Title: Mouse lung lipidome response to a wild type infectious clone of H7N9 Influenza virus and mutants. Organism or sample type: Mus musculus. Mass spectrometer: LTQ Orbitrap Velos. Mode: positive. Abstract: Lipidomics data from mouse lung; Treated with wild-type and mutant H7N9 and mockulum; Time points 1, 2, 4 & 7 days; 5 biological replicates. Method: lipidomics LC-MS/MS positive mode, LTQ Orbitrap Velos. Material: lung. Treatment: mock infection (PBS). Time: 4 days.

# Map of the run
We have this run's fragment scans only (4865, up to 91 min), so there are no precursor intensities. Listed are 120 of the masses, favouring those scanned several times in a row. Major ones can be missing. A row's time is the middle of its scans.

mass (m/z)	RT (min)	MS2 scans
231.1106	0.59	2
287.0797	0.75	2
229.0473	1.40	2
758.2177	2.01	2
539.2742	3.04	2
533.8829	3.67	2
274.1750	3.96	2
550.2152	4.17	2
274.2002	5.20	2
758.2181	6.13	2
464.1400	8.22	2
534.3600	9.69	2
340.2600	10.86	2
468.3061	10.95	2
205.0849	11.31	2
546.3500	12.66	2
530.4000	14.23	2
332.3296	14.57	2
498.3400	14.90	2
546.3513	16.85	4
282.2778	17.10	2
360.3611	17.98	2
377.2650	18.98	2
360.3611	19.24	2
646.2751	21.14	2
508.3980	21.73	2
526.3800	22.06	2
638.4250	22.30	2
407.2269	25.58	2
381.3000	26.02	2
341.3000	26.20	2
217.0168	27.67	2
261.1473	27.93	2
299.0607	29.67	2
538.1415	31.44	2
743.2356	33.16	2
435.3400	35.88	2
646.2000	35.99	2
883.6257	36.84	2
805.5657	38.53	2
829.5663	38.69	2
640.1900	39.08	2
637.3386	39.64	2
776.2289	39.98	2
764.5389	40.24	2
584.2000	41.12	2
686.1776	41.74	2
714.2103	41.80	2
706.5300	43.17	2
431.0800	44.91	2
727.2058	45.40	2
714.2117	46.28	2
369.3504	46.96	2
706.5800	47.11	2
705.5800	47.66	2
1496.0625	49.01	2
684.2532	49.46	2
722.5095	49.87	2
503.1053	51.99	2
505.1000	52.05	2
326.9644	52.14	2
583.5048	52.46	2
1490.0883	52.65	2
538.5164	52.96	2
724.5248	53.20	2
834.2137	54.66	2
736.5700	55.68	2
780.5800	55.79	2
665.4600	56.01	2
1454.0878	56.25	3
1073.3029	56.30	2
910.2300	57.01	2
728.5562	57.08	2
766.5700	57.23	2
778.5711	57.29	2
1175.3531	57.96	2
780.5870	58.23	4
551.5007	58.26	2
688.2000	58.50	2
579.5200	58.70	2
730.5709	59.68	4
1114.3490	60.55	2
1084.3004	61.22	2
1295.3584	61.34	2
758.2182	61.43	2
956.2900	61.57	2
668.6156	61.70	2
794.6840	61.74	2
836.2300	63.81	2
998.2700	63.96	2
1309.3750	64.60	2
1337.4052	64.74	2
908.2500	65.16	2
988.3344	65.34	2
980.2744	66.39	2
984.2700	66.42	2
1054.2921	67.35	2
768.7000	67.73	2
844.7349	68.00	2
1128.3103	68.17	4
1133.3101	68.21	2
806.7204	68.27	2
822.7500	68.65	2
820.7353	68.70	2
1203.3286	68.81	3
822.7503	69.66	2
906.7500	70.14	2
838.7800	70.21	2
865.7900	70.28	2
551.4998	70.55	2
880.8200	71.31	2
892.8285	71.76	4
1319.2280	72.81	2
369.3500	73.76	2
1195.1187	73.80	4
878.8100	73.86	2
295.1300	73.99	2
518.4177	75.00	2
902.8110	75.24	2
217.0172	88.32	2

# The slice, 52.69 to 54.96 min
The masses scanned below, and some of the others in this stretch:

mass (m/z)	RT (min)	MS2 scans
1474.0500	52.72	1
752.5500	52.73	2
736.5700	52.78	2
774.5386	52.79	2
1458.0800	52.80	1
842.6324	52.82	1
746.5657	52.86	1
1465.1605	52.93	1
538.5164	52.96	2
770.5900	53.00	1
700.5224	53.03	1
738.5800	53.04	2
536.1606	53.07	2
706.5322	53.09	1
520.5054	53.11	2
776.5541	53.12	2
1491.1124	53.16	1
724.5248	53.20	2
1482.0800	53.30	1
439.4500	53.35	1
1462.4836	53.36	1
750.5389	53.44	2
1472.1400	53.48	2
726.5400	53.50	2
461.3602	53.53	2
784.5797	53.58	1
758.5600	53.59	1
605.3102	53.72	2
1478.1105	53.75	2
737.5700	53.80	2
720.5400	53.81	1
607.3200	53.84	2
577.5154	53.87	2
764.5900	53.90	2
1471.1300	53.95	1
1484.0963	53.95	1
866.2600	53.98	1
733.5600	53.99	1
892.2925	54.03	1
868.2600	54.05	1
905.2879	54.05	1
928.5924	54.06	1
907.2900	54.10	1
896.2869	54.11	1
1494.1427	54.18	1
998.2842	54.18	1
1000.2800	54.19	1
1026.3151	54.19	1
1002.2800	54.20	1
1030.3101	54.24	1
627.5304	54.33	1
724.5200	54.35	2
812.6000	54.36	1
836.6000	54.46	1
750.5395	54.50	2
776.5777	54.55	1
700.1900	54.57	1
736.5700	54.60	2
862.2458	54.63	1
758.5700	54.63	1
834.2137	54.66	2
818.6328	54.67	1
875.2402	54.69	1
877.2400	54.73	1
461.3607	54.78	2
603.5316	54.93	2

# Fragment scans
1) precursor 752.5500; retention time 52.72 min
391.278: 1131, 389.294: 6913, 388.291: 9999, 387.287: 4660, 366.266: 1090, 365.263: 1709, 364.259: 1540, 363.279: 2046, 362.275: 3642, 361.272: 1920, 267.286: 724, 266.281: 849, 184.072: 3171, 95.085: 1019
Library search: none. Formula: undetermined. Small ions: 95.085 C7H11+.

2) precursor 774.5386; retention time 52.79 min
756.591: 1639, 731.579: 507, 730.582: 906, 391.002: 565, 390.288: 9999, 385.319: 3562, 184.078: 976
The ion is C45H77NO7P+. This scan alone may not settle the call. (p = 0.96)

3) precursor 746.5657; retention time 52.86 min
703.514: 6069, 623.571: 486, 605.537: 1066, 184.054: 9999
Best ion formula, uncertain: C41H81NO8P+. This scan alone may not settle the call.

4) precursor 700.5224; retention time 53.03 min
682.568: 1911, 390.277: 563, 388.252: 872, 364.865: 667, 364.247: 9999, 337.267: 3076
The ion is C39H75NO7P+. This scan alone may not settle the call. (p = 0.92).
Peak formulas, by exact mass:
364.247 = C21H34NO4+

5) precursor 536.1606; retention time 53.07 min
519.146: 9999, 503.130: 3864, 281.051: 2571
Likely siloxane background ion. This scan alone may not settle the call. (p = 0.93)

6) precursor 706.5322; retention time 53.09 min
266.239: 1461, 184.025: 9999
Best ion formula, uncertain: C38H77NO8P+. This scan alone may not settle the call.

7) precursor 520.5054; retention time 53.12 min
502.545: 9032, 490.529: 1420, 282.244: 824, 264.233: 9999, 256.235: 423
Best ion formula, uncertain: C34H66NO2+. This scan alone may not settle the call. Much of the strong signal is not assigned to this ion.

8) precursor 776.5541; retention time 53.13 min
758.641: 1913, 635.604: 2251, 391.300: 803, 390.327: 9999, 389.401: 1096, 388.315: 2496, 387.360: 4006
The ion is C45H79NO7P+. (p = 0.98). Likely class: Glycerophospholipids. This scan alone may not settle the call.
Peak formulas, by exact mass:
387.360 = C27H47O+
391.300 = C28H39O+

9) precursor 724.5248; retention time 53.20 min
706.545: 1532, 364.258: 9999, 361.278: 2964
Best ion formula, uncertain: C41H75NO7P+.

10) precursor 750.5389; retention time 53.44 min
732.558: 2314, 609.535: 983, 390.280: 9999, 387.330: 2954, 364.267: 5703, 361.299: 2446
Best ion formula, uncertain: C43H77NO7P+. This scan alone may not settle the call.

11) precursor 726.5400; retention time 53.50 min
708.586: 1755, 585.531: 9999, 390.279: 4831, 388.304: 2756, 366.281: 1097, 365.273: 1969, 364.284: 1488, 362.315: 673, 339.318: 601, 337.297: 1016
Best ion formula, uncertain: C41H77NO7P+.

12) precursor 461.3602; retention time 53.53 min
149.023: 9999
Best ion formula, uncertain: C29H49O4+. (p = 0.72).
Chance of each structure for C29H48O4 [M+H]+:
1-O-decyl 2-O-undecyl benzene-1,2-dicarboxylate, CCCCCCCCCCCOC(=O)c1ccccc1C(=O)OCCCCCCCCCC 0.22
1-O-decyl 2-O-(9-methyldecyl) benzene-1,2-dicarboxylate, CCCCCCCCCCOC(=O)c1ccccc1C(=O)OCCCCCCCCC(C)C 0.06
2-O-(8-methylnonyl) 1-O-undecyl benzene-1,2-dicarboxylate, CCCCCCCCCCCOC(=O)c1ccccc1C(=O)OCCCCCCCC(C)C 0.04
1-O-hexadecyl 2-O-(3-methylbutyl) benzene-1,2-dicarboxylate, CCCCCCCCCCCCCCCCOC(=O)c1ccccc1C(=O)OCCC(C)C 0.04
not listed 0.64
Peak formulas, by exact mass:
149.023 = C8H5O3+

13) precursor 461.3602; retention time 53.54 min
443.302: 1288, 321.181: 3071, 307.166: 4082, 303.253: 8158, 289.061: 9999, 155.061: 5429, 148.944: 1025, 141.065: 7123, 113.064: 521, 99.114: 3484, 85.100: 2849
Best ion formula, uncertain: C29H49O4+. This scan alone may not settle the call. Much of the strong signal is not assigned to this ion.

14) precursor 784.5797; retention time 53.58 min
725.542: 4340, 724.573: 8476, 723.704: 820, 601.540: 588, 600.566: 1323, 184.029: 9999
Best ion formula, uncertain: C44H83NO8P+. This scan alone may not settle the call. (p = 0.67).
Peak formulas, by exact mass:
725.542 = C42H78O7P+ loss of C2H5NO

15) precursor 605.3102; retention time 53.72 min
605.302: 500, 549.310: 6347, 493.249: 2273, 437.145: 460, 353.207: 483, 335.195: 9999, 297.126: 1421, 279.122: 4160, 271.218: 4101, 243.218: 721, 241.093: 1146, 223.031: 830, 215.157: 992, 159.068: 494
The ion is C33H51O6P2+. This scan alone may not settle the call.

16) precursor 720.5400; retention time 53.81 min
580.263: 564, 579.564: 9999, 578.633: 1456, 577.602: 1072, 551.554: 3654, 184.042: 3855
Best ion formula, uncertain: C39H77NO8P+. What was isolated is the M+2 isotope of that ion.

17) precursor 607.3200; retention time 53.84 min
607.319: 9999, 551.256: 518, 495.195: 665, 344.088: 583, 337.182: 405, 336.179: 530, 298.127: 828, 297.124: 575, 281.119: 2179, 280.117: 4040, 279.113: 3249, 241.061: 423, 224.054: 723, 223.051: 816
Best ion formula, uncertain: C33H51O6P2+. What was isolated is the M+2 isotope of that ion.

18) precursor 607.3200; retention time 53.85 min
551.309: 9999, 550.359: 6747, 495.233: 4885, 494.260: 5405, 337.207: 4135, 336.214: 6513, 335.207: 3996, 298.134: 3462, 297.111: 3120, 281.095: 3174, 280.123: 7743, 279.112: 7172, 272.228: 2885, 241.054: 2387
Best ion formula, uncertain: C33H51O6P2+. What was isolated is the M+2 isotope of that ion.

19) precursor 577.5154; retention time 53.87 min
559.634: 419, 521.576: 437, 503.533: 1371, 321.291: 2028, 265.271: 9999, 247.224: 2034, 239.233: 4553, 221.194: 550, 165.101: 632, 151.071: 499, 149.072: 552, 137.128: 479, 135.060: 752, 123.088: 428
The ion is C37H69O4+. This scan alone may not settle the call. Much of the strong signal is not assigned to this ion.

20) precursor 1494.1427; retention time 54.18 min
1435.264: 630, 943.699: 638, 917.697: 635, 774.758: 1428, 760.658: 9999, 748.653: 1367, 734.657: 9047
Best ion formula, uncertain: C80H164N2NaO16P2+. This ion alone may not settle the call. Much of the strong signal is not assigned to this ion.

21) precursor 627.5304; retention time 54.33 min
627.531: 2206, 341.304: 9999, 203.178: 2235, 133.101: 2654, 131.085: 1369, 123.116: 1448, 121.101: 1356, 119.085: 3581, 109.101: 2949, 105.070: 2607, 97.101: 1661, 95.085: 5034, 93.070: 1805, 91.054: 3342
Best ion formula, uncertain: C41H71O4+.
Peak formulas, by exact mass:
91.054 = C7H7+
93.070 = C7H9+
95.085 = C7H11+
97.101 = C7H13+
105.070 = C8H9+
109.101 = C8H13+
119.085 = C9H11+
121.101 = C9H13+
123.116 = C9H15+
131.085 = C10H11+
133.101 = C10H13+
203.178 = C15H23+
341.304 = C21H41O3+
627.531 = C41H71O4+ precursor

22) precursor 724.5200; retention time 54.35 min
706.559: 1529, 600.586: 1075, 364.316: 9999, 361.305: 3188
The ion is C41H75NO7P+. This scan alone may not settle the call.

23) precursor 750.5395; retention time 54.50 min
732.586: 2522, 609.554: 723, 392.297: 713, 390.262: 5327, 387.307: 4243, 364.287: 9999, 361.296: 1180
Tentatively the lipid PE 38:4 (C43H78NO8P, [M+H-H2O]+). (p = 0.52).
Peak formulas, by exact mass:
361.296 = C23H39NO2+•
390.262 = C23H36NO4+

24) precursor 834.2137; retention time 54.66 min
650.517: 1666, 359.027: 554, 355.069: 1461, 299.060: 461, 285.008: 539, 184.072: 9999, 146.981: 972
Likely siloxane background ion. This scan alone may not settle the call. (p = 0.93)

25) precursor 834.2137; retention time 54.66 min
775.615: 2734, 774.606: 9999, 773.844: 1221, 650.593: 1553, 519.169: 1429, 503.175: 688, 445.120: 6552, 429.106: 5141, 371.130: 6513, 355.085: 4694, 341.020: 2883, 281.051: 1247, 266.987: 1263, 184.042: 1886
Likely siloxane background ion. This scan alone may not settle the call. (p = 0.93)

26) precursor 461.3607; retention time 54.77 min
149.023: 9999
Best ion formula, uncertain: C29H49O4+. (p = 0.59).
Chance of each structure for C29H48O4 [M+H]+:
1-O-decyl 2-O-undecyl benzene-1,2-dicarboxylate, CCCCCCCCCCCOC(=O)c1ccccc1C(=O)OCCCCCCCCCC 0.16
1-O-decyl 2-O-(9-methyldecyl) benzene-1,2-dicarboxylate, CCCCCCCCCCOC(=O)c1ccccc1C(=O)OCCCCCCCCC(C)C 0.05
CCCCCCCCCCCCCCOC(=O)c1ccccc1C(=O)OC(C)CCC(C)C 0.04
2-O-(8-methylnonyl) 1-O-undecyl benzene-1,2-dicarboxylate, CCCCCCCCCCCOC(=O)c1ccccc1C(=O)OCCCCCCCC(C)C 0.03
not listed 0.72
Peak formulas, by exact mass:
149.023 = C8H5O3+

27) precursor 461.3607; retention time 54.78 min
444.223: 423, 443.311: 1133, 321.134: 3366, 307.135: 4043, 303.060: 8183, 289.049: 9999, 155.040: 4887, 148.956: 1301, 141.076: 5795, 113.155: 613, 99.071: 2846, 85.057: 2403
Best ion formula, uncertain: C29H49O4+. This scan alone may not settle the call. Much of the strong signal is not assigned to this ion.

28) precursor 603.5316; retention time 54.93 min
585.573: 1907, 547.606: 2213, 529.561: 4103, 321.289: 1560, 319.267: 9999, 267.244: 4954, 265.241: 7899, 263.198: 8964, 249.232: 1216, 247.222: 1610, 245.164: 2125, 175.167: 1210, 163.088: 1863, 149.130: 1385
Best ion formula, uncertain: C39H71O4+.

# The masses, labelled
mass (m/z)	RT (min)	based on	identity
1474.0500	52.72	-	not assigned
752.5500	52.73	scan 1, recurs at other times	not assigned (perhaps background, or a peak's tail)
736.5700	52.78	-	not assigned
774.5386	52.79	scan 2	probably C45H77NO7P+
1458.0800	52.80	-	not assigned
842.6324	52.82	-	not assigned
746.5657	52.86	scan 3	tentatively C41H81NO8P+
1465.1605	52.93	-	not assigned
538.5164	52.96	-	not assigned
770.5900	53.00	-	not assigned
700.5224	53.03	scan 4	probably C39H75NO7P+
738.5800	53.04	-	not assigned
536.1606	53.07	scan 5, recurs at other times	probably a siloxane background ion (perhaps background, or a peak's tail)
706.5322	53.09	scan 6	tentatively C38H77NO8P+
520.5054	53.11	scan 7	tentatively C34H66NO2+ (the spectrum may be mixed)
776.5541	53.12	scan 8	probably C45H79NO7P+
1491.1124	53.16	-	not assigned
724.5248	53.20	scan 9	tentatively C41H75NO7P+
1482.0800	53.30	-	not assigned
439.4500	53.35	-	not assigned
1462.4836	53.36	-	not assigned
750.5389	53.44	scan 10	tentatively C43H77NO7P+
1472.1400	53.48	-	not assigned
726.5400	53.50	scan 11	tentatively C41H77NO7P+
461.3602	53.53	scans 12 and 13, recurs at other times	tentatively C29H49O4+ (perhaps background, or a peak's tail)
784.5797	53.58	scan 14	tentatively C44H83NO8P+
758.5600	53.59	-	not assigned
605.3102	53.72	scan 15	probably C33H51O6P2+
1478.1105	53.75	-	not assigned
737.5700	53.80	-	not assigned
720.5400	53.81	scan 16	perhaps an isotope peak of C39H77NO8P+
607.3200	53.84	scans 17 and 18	perhaps an isotope peak of C33H51O6P2+
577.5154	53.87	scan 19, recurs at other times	probably C37H69O4+ (the spectrum may be mixed) (perhaps background, or a peak's tail)
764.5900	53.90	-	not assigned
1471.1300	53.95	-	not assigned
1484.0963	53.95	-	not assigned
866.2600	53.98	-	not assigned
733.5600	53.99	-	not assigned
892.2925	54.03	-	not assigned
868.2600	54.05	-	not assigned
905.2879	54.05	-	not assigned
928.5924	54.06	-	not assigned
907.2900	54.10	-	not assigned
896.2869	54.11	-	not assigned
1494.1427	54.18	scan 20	tentatively C80H164N2NaO16P2+ (the spectrum may be mixed)
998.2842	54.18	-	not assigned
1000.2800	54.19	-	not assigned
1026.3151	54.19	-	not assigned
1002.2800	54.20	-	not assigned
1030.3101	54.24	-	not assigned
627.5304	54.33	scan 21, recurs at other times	tentatively C41H71O4+ (perhaps background, or a peak's tail)
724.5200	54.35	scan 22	probably C41H75NO7P+
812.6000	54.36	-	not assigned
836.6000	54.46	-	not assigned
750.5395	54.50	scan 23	tentatively PE 38:4, C43H78NO8P [M+H-H2O]+
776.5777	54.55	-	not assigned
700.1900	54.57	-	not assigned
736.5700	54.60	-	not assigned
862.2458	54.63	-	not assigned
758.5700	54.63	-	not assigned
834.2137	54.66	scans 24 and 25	probably a siloxane background ion
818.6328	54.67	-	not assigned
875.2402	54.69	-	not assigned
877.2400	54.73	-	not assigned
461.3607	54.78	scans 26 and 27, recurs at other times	tentatively C29H49O4+ (perhaps background, or a peak's tail)
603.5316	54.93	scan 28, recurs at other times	tentatively C39H71O4+ (perhaps background, or a peak's tail)